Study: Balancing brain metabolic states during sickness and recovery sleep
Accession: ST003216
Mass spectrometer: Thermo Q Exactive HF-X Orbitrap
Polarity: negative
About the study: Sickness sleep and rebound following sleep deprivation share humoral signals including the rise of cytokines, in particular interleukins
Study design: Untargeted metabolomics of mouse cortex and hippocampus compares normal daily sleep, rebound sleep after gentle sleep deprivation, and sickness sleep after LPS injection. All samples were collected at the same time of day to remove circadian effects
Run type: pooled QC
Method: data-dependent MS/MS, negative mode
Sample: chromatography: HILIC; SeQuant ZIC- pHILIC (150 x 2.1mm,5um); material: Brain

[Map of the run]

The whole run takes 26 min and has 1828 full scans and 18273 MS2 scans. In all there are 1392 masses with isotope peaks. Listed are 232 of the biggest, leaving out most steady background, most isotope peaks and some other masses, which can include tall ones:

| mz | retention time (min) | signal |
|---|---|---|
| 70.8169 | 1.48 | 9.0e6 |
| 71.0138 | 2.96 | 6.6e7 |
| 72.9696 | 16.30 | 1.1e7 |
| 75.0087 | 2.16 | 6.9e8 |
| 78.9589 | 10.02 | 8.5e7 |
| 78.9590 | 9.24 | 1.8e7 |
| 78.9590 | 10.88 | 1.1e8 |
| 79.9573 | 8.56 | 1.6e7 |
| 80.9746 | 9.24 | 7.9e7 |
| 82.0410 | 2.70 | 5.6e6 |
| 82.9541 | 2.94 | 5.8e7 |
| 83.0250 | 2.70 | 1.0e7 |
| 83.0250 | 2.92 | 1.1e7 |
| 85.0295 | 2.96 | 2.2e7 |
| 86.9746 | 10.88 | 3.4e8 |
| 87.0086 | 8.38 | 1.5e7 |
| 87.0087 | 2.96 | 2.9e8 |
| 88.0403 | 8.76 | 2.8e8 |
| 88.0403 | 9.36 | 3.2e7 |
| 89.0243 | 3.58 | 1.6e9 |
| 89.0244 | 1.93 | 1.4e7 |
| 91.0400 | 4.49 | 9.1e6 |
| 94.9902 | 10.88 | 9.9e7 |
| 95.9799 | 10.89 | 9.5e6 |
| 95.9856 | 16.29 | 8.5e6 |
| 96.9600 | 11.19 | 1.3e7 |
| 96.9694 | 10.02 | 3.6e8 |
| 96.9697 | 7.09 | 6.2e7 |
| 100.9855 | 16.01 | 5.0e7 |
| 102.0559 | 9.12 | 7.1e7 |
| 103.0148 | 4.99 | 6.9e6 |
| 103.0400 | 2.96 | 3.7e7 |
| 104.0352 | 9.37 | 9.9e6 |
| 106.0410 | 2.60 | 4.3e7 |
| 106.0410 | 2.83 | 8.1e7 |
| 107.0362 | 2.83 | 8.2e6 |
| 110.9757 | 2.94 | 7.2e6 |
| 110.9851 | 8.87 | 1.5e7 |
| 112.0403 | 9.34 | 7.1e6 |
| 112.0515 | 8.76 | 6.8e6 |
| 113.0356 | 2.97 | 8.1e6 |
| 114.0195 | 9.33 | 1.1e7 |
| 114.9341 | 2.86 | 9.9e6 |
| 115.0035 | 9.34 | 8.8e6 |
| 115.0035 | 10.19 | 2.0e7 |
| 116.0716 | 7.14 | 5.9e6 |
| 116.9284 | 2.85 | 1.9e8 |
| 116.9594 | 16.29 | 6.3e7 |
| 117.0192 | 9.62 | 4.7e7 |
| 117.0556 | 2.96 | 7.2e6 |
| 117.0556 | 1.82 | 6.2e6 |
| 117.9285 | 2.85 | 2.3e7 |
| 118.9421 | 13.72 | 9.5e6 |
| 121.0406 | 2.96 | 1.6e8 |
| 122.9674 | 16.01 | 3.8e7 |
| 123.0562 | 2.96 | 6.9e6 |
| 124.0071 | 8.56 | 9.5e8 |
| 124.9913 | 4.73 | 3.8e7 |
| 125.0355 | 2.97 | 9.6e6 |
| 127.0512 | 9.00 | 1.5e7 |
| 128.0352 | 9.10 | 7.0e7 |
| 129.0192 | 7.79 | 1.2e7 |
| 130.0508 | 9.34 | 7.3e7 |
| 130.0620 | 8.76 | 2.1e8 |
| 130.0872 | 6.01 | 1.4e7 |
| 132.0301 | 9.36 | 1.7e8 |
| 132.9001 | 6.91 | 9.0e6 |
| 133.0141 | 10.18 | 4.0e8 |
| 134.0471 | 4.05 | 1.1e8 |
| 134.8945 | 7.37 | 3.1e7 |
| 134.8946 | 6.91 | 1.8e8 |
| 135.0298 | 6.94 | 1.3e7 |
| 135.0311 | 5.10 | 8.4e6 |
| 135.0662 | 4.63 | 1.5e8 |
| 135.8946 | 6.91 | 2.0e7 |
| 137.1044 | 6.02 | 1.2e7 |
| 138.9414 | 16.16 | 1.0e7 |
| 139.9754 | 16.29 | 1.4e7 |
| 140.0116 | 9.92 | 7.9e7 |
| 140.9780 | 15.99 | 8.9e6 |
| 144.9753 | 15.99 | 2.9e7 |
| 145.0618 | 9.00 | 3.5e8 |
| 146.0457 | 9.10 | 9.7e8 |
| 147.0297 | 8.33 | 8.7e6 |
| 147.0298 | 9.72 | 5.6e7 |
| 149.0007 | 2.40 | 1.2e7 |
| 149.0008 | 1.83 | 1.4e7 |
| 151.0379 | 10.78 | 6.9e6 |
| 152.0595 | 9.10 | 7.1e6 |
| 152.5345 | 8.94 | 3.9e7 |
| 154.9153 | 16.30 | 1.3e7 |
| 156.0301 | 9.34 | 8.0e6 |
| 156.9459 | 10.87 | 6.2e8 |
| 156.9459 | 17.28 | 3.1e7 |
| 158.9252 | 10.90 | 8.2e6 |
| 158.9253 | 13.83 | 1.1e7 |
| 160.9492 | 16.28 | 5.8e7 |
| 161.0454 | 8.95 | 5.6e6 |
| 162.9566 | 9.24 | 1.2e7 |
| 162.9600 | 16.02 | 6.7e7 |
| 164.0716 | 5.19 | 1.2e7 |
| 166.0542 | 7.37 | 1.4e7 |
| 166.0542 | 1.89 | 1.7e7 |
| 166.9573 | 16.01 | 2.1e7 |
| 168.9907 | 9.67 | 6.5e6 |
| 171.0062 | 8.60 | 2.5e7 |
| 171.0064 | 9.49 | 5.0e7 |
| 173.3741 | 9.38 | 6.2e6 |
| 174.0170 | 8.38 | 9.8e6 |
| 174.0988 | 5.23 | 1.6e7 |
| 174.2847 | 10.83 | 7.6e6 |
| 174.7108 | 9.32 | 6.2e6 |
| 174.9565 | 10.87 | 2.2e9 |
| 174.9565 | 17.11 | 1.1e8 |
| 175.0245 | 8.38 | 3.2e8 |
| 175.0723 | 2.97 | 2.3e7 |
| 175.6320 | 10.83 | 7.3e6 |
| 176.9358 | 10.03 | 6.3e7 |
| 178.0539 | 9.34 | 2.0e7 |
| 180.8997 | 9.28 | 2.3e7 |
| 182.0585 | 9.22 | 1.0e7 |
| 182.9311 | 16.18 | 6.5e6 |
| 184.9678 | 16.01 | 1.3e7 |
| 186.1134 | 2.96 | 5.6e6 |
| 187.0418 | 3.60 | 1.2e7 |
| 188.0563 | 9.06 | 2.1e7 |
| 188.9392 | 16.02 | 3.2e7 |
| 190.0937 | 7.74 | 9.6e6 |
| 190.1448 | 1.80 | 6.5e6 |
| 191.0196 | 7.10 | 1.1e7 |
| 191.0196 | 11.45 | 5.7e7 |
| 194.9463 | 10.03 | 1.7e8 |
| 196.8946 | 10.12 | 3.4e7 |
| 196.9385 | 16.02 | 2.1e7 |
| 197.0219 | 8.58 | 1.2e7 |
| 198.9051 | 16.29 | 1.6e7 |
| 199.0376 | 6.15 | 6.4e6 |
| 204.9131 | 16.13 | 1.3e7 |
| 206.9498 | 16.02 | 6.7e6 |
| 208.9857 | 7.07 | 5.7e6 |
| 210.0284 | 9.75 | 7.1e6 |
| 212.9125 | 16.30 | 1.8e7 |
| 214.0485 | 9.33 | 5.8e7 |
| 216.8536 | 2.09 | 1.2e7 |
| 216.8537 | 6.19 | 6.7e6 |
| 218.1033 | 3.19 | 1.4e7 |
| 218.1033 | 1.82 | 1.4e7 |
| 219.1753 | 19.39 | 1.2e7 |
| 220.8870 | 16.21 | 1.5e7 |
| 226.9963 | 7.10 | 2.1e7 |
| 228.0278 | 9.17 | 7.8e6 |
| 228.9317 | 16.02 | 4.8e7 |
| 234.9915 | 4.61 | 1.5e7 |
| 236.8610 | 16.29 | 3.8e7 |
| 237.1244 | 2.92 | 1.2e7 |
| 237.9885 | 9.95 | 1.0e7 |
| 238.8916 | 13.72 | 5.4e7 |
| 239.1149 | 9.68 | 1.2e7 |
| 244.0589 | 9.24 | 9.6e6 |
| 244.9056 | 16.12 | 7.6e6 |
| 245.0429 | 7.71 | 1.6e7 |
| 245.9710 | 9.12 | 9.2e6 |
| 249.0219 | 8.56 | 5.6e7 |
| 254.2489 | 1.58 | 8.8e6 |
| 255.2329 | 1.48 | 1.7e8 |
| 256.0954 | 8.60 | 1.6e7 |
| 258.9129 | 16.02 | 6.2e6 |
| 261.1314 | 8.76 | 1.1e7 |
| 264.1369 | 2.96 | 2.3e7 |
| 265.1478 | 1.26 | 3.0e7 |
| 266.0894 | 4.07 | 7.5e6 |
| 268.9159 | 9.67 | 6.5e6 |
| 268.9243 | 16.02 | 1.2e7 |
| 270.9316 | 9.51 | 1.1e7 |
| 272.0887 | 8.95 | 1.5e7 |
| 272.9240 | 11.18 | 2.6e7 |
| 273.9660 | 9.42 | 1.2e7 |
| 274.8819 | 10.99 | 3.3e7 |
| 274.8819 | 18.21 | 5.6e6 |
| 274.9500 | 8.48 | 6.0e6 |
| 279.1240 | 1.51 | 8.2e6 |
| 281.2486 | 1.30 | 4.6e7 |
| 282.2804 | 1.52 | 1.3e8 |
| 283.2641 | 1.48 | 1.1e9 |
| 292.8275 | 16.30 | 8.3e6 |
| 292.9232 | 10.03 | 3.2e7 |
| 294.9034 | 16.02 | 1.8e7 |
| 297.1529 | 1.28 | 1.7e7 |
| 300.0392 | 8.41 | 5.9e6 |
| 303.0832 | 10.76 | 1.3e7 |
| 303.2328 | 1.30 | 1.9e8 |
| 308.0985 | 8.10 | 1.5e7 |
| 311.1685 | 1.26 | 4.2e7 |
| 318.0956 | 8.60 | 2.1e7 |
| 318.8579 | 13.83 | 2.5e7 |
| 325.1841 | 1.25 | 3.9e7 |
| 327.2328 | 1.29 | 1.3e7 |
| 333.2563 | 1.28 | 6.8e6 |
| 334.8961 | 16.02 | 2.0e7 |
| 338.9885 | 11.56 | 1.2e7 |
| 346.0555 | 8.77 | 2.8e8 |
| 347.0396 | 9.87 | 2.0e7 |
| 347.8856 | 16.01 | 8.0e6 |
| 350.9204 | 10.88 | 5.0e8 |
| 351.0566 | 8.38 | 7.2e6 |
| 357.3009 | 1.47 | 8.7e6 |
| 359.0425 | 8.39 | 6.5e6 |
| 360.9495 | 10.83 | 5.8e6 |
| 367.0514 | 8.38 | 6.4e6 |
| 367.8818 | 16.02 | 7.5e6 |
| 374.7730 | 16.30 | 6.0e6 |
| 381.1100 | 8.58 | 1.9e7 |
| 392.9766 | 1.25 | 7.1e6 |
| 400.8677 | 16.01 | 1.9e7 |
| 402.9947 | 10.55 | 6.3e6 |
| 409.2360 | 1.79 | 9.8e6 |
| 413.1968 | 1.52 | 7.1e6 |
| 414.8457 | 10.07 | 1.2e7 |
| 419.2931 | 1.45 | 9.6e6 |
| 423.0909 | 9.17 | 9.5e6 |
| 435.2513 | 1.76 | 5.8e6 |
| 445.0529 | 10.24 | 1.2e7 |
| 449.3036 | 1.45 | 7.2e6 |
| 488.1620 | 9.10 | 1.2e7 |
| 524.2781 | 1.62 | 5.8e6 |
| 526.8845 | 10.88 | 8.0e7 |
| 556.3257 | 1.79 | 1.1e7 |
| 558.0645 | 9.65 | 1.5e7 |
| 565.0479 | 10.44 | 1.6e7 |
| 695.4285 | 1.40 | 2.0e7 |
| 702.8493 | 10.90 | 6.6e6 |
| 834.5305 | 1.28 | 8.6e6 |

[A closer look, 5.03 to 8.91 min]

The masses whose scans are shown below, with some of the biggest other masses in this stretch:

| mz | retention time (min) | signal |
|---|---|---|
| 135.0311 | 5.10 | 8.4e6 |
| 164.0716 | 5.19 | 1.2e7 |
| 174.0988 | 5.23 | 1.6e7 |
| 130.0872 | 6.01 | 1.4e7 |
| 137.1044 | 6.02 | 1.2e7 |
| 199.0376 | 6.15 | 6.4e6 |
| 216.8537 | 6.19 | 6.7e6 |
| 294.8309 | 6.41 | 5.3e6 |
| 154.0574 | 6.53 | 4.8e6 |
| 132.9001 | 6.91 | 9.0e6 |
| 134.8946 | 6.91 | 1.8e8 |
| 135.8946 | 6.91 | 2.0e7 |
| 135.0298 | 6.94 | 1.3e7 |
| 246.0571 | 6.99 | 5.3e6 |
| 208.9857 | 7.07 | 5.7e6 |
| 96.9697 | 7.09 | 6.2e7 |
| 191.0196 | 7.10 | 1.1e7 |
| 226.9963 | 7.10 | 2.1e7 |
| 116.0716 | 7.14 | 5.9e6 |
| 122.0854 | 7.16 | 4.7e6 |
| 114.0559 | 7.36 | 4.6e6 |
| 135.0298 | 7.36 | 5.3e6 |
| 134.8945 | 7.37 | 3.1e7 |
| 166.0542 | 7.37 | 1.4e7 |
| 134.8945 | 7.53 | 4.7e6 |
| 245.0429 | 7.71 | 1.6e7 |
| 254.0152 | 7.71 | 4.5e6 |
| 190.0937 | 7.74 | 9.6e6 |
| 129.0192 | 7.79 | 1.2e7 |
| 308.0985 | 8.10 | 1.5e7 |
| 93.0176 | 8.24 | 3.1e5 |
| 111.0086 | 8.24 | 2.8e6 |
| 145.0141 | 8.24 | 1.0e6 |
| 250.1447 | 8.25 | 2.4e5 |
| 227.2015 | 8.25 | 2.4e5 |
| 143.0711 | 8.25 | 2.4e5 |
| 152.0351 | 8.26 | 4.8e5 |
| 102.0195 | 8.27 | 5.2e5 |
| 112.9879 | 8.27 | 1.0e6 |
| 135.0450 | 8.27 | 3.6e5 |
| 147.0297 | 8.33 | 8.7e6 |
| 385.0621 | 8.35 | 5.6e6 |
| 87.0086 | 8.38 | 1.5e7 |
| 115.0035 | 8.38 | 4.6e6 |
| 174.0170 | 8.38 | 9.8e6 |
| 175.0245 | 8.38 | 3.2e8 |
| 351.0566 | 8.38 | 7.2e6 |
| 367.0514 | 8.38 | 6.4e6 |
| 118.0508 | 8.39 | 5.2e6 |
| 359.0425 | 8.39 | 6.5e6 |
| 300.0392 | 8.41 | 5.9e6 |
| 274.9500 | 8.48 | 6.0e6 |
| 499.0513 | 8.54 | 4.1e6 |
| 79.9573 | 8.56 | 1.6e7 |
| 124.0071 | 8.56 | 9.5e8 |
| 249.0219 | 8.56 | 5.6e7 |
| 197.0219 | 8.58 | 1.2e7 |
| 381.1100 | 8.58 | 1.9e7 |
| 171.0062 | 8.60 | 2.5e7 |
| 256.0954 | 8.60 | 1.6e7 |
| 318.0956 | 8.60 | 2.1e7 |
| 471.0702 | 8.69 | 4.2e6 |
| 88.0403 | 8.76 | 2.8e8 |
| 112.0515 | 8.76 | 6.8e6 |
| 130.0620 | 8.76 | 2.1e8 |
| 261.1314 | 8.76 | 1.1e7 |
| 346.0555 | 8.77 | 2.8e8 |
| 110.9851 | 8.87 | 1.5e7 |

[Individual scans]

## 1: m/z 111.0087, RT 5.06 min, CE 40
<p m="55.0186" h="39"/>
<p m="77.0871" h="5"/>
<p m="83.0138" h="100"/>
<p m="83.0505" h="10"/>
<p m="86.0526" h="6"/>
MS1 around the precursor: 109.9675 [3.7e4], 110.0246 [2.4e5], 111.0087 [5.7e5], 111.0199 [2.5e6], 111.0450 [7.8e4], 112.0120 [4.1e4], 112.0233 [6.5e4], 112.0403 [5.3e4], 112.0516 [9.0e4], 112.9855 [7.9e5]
Likely formula C5H4O3 ([M-H]-, ion C5H3O3-). (p = 0.98).
Structure candidates for C5H4O3 [M-H]-, most likely first:
  3-hydroxy-2H-pyran-2-one, O=c1occcc1O, p=0.13
  2-hydroxyfuran-3-carbaldehyde, O=Cc1ccoc1O, p=0.06
  5-hydroxyfuran-2-carbaldehyde, O=Cc1ccc(O)o1, p=0.06
  3-hydroxyfuran-2-carbaldehyde, O=Cc1occc1O, p=0.04
  5-hydroxycyclopent-3-ene-1,2-dione, O=C1C=CC(O)C1=O (in silico), p=0.04
  other, p=0.67
Annotated peaks:
  83.0138 C4H3O2-
  55.0186 C3H3O-

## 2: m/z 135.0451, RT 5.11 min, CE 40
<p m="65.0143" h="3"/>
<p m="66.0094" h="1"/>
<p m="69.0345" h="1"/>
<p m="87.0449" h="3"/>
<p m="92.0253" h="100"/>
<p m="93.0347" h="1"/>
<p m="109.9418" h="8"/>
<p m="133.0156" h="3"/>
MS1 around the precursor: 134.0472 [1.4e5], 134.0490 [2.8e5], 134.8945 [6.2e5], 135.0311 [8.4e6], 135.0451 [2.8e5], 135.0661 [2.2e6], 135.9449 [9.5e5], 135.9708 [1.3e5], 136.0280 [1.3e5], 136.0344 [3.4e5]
Likely formula C8H8O2 ([M-H]-, ion C8H7O2-). The spectrum may be mixed.

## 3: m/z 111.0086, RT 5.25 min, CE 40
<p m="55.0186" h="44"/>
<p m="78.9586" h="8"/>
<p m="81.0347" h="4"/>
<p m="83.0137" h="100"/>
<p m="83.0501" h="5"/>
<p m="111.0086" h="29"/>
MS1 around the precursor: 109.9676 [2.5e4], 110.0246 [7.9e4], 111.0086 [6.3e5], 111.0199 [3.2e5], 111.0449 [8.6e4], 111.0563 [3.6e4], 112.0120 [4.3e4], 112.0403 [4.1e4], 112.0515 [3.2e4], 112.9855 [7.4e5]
Likely formula C5H4O3 ([M-H]-, ion C5H3O3-). (p = 0.98).
Structure candidates for C5H4O3 [M-H]-, most likely first:
  2-hydroxyfuran-3-carbaldehyde, O=Cc1ccoc1O, p=0.07
  4-hydroxyfuran-2-carbaldehyde, O=Cc1cc(O)co1, p=0.06
  3-hydroxyfuran-2-carbaldehyde, O=Cc1occc1O, p=0.06
  3-hydroxy-2H-pyran-2-one, O=c1occcc1O, p=0.06
  5-hydroxycyclopent-3-ene-1,2-dione, O=C1C=CC(O)C1=O (in silico), p=0.03
  other, p=0.72
Annotated peaks:
  111.0086 C5H3O3- precursor
  83.0137 C4H3O2-
  55.0186 C3H3O-

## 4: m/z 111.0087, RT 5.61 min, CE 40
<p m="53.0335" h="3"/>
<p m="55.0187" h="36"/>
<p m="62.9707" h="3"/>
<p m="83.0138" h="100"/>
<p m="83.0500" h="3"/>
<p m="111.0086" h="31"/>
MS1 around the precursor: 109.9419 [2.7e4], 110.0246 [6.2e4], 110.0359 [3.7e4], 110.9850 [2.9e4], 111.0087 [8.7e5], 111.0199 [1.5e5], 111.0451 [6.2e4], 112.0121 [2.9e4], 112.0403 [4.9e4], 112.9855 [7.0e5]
Likely formula C5H4O3 ([M-H]-, ion C5H3O3-). (p = 0.98).
Structure candidates for C5H4O3 [M-H]-, most likely first:
  2-hydroxyfuran-3-carbaldehyde, O=Cc1ccoc1O, p=0.07
  4-hydroxyfuran-2-carbaldehyde, O=Cc1cc(O)co1, p=0.06
  3-hydroxyfuran-2-carbaldehyde, O=Cc1occc1O, p=0.06
  3-hydroxy-2H-pyran-2-one, O=c1occcc1O, p=0.06
  5-hydroxycyclopent-3-ene-1,2-dione, O=C1C=CC(O)C1=O (in silico), p=0.03
  other, p=0.72
Annotated peaks:
  111.0086 C5H3O3- precursor
  83.0138 C4H3O2-
  55.0187 C3H3O-

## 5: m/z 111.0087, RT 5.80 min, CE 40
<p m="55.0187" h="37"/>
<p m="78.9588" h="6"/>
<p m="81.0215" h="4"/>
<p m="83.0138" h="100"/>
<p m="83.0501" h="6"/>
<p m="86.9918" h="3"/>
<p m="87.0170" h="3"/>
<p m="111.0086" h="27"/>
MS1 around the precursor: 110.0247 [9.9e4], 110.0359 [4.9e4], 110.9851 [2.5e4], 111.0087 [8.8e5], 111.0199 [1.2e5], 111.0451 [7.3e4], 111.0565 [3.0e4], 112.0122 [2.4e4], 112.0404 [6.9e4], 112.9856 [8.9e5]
Likely formula C5H4O3 ([M-H]-, ion C5H3O3-). (p = 0.94).
Annotated peaks:
  111.0086 C5H3O3- precursor
  83.0138 C4H3O2-
  55.0187 C3H3O-

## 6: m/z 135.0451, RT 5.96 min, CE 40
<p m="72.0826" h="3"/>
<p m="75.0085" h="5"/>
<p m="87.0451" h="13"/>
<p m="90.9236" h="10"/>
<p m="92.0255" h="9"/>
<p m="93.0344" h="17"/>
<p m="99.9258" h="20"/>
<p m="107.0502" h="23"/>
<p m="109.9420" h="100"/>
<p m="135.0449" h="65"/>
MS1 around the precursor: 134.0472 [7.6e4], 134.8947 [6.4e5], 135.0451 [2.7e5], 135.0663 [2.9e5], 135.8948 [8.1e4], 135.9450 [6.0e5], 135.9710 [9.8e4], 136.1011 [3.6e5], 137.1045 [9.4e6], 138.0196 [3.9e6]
Likely formula C8H8O2 ([M-H]-, ion C8H7O2-). The spectrum may be mixed.

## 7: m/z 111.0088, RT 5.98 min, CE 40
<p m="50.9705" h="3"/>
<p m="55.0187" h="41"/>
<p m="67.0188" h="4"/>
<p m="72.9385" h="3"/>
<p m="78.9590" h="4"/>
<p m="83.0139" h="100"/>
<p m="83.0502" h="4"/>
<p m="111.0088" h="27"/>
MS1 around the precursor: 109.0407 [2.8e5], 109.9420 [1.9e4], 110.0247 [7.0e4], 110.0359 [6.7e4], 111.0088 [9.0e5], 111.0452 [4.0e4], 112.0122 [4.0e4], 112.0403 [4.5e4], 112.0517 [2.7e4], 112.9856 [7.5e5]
Ion formula C5H3O3-; adduct and structure open. May be an in-source fragment. (p = 1.00).
Annotated peaks:
  111.0088 C5H3O3- precursor
  83.0139 C4H3O2-
  55.0187 C3H3O-

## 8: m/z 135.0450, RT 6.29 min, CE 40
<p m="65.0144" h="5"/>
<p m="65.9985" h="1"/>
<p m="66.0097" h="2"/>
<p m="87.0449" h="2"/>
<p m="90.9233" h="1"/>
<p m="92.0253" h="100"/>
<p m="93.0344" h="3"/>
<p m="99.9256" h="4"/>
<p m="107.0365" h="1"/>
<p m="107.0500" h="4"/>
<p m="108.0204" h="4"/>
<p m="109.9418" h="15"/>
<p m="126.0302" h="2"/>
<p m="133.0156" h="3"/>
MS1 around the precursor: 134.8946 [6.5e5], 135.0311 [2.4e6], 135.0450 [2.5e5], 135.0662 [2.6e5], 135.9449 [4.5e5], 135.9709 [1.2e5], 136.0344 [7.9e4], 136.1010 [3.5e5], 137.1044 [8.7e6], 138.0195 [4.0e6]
Likely formula C8H8O2 ([M-H]-, ion C8H7O2-). The spectrum may be mixed.

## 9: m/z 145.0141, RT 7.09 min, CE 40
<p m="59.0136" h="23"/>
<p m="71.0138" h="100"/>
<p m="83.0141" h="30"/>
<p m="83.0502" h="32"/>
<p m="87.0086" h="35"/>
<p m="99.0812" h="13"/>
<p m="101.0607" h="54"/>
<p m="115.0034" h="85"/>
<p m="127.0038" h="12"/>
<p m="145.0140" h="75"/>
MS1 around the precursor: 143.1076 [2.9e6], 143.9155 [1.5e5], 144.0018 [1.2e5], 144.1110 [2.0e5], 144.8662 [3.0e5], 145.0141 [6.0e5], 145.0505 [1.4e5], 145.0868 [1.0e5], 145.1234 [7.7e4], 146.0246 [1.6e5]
Ion formula C5H5O5-; adduct and structure open. (p = 1.00).
Annotated peaks:
  145.0140 C5H5O5- precursor
  127.0038 C5H3O4-
  115.0034 C4H3O4-
  87.0086 C3H3O3-
  83.0141 C4H3O2-
  71.0138 C3H3O2-
  59.0136 C2H3O2-

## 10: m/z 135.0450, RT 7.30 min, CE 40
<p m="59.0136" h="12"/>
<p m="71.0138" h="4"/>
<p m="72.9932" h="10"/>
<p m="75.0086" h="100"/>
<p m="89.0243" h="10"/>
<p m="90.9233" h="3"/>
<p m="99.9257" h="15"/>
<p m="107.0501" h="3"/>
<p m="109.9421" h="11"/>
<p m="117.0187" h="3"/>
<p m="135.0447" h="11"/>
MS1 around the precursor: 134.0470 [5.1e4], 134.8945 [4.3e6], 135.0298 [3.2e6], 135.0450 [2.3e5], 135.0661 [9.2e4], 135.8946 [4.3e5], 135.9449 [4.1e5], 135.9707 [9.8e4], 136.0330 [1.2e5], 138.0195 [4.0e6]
Likely formula C8H8O2 ([M-H]-, ion C8H7O2-). The spectrum may be mixed.

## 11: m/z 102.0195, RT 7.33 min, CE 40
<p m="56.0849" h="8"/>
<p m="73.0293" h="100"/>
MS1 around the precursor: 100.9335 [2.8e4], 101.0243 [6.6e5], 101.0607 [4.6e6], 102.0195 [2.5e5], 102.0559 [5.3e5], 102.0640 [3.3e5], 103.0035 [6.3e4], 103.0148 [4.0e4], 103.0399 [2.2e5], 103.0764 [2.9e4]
Tentative composition C3H4NO3-. This scan alone may not settle the call. The spectrum may be mixed.

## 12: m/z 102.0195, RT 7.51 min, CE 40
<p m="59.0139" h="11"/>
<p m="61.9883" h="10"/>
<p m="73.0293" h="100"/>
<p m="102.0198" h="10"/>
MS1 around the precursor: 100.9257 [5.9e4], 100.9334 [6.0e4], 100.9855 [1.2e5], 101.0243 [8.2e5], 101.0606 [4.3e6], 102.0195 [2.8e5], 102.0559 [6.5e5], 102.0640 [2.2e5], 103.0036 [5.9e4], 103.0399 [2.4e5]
Tentative composition C3H4NO3-. The spectrum may be mixed.

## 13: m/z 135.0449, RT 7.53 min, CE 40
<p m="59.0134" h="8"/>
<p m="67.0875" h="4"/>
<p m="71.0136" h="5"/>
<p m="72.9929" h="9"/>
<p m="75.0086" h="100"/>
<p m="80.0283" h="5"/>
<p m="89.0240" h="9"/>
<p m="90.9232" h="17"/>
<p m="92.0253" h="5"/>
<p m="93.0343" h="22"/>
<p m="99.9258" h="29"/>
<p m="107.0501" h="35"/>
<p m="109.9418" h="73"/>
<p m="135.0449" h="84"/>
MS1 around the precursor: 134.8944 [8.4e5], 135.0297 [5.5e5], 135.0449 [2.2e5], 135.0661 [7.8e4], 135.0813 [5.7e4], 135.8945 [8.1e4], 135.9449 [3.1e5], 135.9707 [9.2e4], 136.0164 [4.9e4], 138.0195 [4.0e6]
Likely formula C8H8O2 ([M-H]-, ion C8H7O2-). The spectrum may be mixed.

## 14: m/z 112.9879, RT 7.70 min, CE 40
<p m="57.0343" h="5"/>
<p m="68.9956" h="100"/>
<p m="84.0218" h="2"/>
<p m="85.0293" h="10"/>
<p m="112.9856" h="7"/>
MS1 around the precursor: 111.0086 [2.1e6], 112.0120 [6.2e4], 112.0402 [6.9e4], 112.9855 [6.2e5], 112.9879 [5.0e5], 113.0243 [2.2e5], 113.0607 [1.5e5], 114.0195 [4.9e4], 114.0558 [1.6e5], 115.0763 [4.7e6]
Tentative composition C4HO4-. This ion alone may not settle the call. The spectrum may be mixed.

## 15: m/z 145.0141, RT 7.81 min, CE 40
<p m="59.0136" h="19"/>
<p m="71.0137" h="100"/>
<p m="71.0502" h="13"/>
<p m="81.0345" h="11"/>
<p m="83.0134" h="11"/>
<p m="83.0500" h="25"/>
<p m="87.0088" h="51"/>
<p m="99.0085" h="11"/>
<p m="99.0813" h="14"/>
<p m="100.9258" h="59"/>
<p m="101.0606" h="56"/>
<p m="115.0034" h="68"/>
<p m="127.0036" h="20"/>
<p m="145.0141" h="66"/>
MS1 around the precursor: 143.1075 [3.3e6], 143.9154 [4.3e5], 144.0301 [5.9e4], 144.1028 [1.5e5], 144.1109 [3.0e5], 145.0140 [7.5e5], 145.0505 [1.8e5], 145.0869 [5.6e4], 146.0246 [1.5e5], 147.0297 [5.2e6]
Ion formula C5H5O5-; adduct and structure open. (p = 1.00).
Annotated peaks:
  145.0141 C5H5O5- precursor
  127.0036 C5H3O4-
  115.0034 C4H3O4-
  99.0085 C4H3O3-
  87.0088 C3H3O3-
  83.0134 C4H3O2-
  71.0137 C3H3O2-
  59.0136 C2H3O2-

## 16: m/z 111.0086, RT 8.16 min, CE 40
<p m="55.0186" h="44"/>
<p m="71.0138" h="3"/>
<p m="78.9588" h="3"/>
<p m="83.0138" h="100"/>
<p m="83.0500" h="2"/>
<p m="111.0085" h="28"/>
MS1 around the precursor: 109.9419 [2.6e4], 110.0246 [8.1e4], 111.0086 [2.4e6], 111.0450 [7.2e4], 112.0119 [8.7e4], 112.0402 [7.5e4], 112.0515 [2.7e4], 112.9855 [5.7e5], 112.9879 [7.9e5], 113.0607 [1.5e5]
Ion formula C5H3O3-; adduct and structure open. (p = 1.00).
Annotated peaks:
  111.0085 C5H3O3- precursor
  83.0138 C4H3O2-
  55.0186 C3H3O-

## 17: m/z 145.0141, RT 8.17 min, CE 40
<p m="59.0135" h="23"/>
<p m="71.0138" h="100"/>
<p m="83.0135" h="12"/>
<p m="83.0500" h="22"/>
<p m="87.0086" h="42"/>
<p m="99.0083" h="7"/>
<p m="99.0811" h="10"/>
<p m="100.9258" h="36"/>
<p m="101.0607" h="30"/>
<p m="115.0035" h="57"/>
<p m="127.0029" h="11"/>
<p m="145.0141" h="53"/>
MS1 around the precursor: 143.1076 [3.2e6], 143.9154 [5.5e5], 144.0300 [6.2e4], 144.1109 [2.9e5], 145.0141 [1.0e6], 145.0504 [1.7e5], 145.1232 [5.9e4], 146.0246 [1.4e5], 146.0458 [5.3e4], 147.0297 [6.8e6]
Ion formula C5H5O5-; adduct and structure open. (p = 1.00).
Annotated peaks:
  145.0141 C5H5O5- precursor
  127.0029 C5H3O4-
  115.0035 C4H3O4-
  99.0083 C4H3O3-
  87.0086 C3H3O3-
  83.0135 C4H3O2-
  71.0138 C3H3O2-
  59.0135 C2H3O2-

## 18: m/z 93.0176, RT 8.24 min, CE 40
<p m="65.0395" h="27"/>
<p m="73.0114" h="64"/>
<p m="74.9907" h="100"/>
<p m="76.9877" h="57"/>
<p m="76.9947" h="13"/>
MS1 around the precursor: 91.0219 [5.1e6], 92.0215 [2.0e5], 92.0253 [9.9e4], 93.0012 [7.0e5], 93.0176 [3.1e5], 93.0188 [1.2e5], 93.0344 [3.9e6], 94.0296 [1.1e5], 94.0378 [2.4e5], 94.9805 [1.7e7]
Neutral losses: HF to 73.0114. The spectrum may be mixed.

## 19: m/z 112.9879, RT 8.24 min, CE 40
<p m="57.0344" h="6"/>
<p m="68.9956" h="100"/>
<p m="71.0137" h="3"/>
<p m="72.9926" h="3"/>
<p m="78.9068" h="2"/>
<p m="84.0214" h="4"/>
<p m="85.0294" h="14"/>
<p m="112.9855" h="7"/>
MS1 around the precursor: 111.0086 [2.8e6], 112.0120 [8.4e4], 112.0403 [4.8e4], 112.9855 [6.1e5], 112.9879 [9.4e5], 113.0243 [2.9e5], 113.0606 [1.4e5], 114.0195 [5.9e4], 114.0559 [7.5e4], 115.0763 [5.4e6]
No confident match or formula. The spectrum may be mixed.

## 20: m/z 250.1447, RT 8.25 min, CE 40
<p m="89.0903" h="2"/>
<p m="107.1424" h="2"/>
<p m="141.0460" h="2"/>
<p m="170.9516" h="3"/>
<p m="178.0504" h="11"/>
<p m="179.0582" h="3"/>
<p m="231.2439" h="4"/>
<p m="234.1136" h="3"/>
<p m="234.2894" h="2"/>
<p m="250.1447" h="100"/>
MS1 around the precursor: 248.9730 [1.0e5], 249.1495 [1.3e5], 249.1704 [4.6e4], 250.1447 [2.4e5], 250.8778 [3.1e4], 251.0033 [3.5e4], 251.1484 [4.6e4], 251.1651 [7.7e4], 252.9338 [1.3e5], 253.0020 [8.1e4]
Tentative composition C14H20NO3-. (p = 0.73).
Annotated peaks:
  250.1447 C14H20NO3- precursor
  234.1136 C13H16NO3-
  179.0582 C9H9NO3-•
  178.0504 C9H8NO3-

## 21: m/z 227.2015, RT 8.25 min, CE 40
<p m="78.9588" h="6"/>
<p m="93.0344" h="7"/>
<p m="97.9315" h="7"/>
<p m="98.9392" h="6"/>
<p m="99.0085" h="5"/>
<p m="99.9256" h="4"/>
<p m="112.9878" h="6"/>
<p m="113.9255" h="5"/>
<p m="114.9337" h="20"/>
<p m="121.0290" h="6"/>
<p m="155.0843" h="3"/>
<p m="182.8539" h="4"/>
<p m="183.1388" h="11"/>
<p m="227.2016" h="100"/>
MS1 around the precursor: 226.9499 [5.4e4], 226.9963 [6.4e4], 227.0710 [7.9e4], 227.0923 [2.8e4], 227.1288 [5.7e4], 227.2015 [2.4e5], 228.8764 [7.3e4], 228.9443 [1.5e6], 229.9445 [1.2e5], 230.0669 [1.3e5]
Tentative composition C14H27O2-. The spectrum may be mixed.

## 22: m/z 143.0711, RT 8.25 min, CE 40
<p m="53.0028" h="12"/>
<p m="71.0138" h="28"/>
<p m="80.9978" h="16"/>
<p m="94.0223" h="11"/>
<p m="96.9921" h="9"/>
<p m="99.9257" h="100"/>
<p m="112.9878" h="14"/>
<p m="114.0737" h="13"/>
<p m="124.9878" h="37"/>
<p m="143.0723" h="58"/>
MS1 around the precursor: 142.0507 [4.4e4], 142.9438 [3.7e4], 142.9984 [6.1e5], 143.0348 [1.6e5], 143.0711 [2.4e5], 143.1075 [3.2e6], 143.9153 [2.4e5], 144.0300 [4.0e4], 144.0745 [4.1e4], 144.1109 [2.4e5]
Tentative composition C7H11O3-. The spectrum may be mixed.

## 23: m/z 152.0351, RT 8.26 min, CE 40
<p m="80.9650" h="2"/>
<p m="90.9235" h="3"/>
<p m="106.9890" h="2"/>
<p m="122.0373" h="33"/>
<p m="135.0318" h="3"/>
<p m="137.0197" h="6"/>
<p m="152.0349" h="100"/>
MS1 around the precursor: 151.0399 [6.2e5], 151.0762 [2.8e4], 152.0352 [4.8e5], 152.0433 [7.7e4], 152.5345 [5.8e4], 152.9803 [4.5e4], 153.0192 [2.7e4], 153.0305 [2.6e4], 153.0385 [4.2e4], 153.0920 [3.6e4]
Likely formula C7H7NO3 ([M-H]-, ion C7H6NO3-).

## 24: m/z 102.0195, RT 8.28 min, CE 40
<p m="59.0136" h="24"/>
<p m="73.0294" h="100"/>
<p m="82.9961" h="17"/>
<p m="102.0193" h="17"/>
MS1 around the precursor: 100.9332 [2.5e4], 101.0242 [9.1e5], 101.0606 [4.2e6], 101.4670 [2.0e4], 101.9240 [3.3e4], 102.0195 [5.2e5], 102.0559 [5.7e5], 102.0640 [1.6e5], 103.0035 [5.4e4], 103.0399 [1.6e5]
Ion formula C3H4NO3-; adduct and structure open. The spectrum may be mixed.

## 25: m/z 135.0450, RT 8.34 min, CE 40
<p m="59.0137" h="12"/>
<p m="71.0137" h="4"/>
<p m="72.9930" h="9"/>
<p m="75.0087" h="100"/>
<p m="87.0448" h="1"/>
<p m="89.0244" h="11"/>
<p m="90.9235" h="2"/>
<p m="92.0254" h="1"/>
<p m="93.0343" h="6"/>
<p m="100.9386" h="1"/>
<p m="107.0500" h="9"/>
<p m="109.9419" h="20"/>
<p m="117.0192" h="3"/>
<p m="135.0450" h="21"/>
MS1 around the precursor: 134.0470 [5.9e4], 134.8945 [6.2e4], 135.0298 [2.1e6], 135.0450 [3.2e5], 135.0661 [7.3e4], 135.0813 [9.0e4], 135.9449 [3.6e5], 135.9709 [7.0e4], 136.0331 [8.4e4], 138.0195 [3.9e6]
Likely formula C8H8O2 ([M-H]-, ion C8H7O2-). Much of the strong signal is not assigned to this ion. The spectrum may be mixed.

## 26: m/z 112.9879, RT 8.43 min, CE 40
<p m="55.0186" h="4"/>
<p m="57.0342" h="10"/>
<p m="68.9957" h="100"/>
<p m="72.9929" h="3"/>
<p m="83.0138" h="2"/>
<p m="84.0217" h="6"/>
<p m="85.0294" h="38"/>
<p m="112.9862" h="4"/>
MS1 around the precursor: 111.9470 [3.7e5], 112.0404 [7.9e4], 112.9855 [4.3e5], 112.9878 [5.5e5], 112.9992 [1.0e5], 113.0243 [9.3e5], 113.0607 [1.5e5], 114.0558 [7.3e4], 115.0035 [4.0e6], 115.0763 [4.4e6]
Unassigned. The spectrum may be mixed.

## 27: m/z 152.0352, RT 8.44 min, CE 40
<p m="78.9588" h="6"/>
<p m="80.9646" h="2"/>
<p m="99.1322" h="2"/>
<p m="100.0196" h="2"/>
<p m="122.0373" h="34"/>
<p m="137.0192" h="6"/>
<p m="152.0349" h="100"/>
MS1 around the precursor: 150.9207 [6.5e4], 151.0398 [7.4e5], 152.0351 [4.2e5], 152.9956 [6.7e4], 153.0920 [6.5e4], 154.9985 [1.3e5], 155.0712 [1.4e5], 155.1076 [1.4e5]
Likely formula C7H7NO3 ([M-H]-, ion C7H6NO3-).

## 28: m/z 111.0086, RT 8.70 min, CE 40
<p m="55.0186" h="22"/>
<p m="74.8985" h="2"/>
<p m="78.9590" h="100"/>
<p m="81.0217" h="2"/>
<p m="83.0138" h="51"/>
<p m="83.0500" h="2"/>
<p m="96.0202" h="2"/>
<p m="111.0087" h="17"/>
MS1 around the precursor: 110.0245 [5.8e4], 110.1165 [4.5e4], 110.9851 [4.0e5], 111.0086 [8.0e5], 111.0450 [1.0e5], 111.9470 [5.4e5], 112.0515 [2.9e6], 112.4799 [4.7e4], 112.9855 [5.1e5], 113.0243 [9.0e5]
Tentative composition C5H3O3-. This scan alone may not settle the call.

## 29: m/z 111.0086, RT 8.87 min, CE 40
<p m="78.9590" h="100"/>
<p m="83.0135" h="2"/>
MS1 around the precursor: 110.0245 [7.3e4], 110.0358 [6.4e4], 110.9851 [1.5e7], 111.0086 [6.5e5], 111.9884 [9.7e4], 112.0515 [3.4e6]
Tentative composition C5H3O3-. Much of the strong signal is not assigned to this ion. The spectrum may be mixed.

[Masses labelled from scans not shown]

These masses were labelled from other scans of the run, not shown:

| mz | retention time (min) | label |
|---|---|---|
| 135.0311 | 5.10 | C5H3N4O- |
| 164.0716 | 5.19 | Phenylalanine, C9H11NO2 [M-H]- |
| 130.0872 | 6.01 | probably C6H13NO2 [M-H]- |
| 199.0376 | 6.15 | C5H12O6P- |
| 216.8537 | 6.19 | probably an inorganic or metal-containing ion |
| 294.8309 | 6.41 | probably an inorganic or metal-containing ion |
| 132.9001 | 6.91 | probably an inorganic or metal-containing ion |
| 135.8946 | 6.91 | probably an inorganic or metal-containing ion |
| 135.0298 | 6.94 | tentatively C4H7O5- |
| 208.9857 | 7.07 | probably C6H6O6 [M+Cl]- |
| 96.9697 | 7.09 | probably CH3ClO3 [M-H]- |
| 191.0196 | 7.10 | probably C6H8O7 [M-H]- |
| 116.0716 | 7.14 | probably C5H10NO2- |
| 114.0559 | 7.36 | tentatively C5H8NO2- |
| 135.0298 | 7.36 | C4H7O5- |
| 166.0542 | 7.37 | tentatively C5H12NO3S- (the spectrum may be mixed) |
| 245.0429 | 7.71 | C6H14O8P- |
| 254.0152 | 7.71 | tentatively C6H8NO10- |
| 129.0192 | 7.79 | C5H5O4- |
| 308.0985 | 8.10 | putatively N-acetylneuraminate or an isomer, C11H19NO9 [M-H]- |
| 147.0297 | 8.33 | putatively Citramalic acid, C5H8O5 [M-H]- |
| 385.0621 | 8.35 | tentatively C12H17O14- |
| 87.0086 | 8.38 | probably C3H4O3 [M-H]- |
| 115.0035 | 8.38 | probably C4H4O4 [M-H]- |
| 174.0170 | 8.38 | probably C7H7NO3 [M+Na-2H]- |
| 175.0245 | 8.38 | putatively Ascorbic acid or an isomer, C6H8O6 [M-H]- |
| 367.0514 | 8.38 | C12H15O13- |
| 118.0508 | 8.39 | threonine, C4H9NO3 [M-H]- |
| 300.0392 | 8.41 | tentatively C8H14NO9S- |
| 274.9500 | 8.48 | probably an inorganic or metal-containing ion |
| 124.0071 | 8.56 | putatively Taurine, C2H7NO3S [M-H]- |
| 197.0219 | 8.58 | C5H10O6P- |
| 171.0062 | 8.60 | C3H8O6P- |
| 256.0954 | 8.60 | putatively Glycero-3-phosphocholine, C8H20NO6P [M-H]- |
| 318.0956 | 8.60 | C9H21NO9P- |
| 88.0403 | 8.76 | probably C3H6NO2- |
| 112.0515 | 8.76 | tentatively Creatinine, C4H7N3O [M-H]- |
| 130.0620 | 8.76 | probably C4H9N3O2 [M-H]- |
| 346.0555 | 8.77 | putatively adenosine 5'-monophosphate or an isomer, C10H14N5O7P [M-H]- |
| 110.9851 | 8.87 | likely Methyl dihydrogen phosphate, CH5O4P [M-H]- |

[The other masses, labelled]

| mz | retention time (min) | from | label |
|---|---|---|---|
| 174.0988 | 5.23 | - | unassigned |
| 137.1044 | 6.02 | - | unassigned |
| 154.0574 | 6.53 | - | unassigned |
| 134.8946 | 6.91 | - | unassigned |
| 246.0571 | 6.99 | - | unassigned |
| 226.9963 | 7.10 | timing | probably [M+Cl]- of the molecule that gives 191.0196 (C6H8O7) |
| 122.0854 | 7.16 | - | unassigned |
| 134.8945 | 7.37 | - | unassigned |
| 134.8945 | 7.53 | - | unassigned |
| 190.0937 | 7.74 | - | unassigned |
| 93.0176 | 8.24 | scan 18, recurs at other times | unassigned (perhaps background, or a peak's tail) |
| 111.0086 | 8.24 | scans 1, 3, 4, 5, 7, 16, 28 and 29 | probably C5H4O3 [M-H]- |
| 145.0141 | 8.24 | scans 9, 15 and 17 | C5H5O5- |
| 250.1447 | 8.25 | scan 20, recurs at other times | tentatively C14H20NO3- (perhaps background, or a peak's tail) |
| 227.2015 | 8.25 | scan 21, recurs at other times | tentatively C14H27O2- (the spectrum may be mixed) (perhaps background, or a peak's tail) |
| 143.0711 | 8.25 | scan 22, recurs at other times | tentatively C7H11O3- (the spectrum may be mixed) (perhaps background, or a peak's tail) |
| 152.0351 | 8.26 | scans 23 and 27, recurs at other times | probably C7H7NO3 [M-H]- (perhaps background, or a peak's tail) |
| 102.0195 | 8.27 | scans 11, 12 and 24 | tentatively C3H4NO3- (the spectrum may be mixed) |
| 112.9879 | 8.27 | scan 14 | tentatively C4HO4- (the spectrum may be mixed) |
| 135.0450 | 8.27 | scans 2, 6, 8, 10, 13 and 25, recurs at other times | probably C8H8O2 [M-H]- (the spectrum may be mixed) (perhaps background, or a peak's tail) |
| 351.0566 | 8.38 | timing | probably [2M-H]- of the molecule that gives 175.0245 (putatively Ascorbic acid or an isomer) |
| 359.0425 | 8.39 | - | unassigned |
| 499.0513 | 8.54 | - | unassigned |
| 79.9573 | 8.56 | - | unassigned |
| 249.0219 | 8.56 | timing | probably [2M-H]- of the molecule that gives 124.0071 (putatively Taurine) |
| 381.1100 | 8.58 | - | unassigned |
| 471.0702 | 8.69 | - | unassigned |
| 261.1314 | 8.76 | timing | probably [2M-H]- of the molecule that gives 130.0620 (C4H9N3O2) |

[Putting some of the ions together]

- At 7.10 min, 2 masses probably come from one molecule, C6H8O7: 191.0196 [M-H]- and 226.9963 [M+Cl]-.
- At 8.38 min, 2 masses probably come from one molecule, putatively Ascorbic acid or an isomer (C6H8O6): 175.0245 [M-H]- and 351.0566 [2M-H]-.
- At 8.56 min, 2 masses probably come from one molecule, putatively Taurine (C2H7NO3S): 124.0071 [M-H]- and 249.0219 [2M-H]-.
- At 8.76 min, 2 masses probably come from one molecule, C4H9N3O2: 130.0620 [M-H]- and 261.1314 [2M-H]-.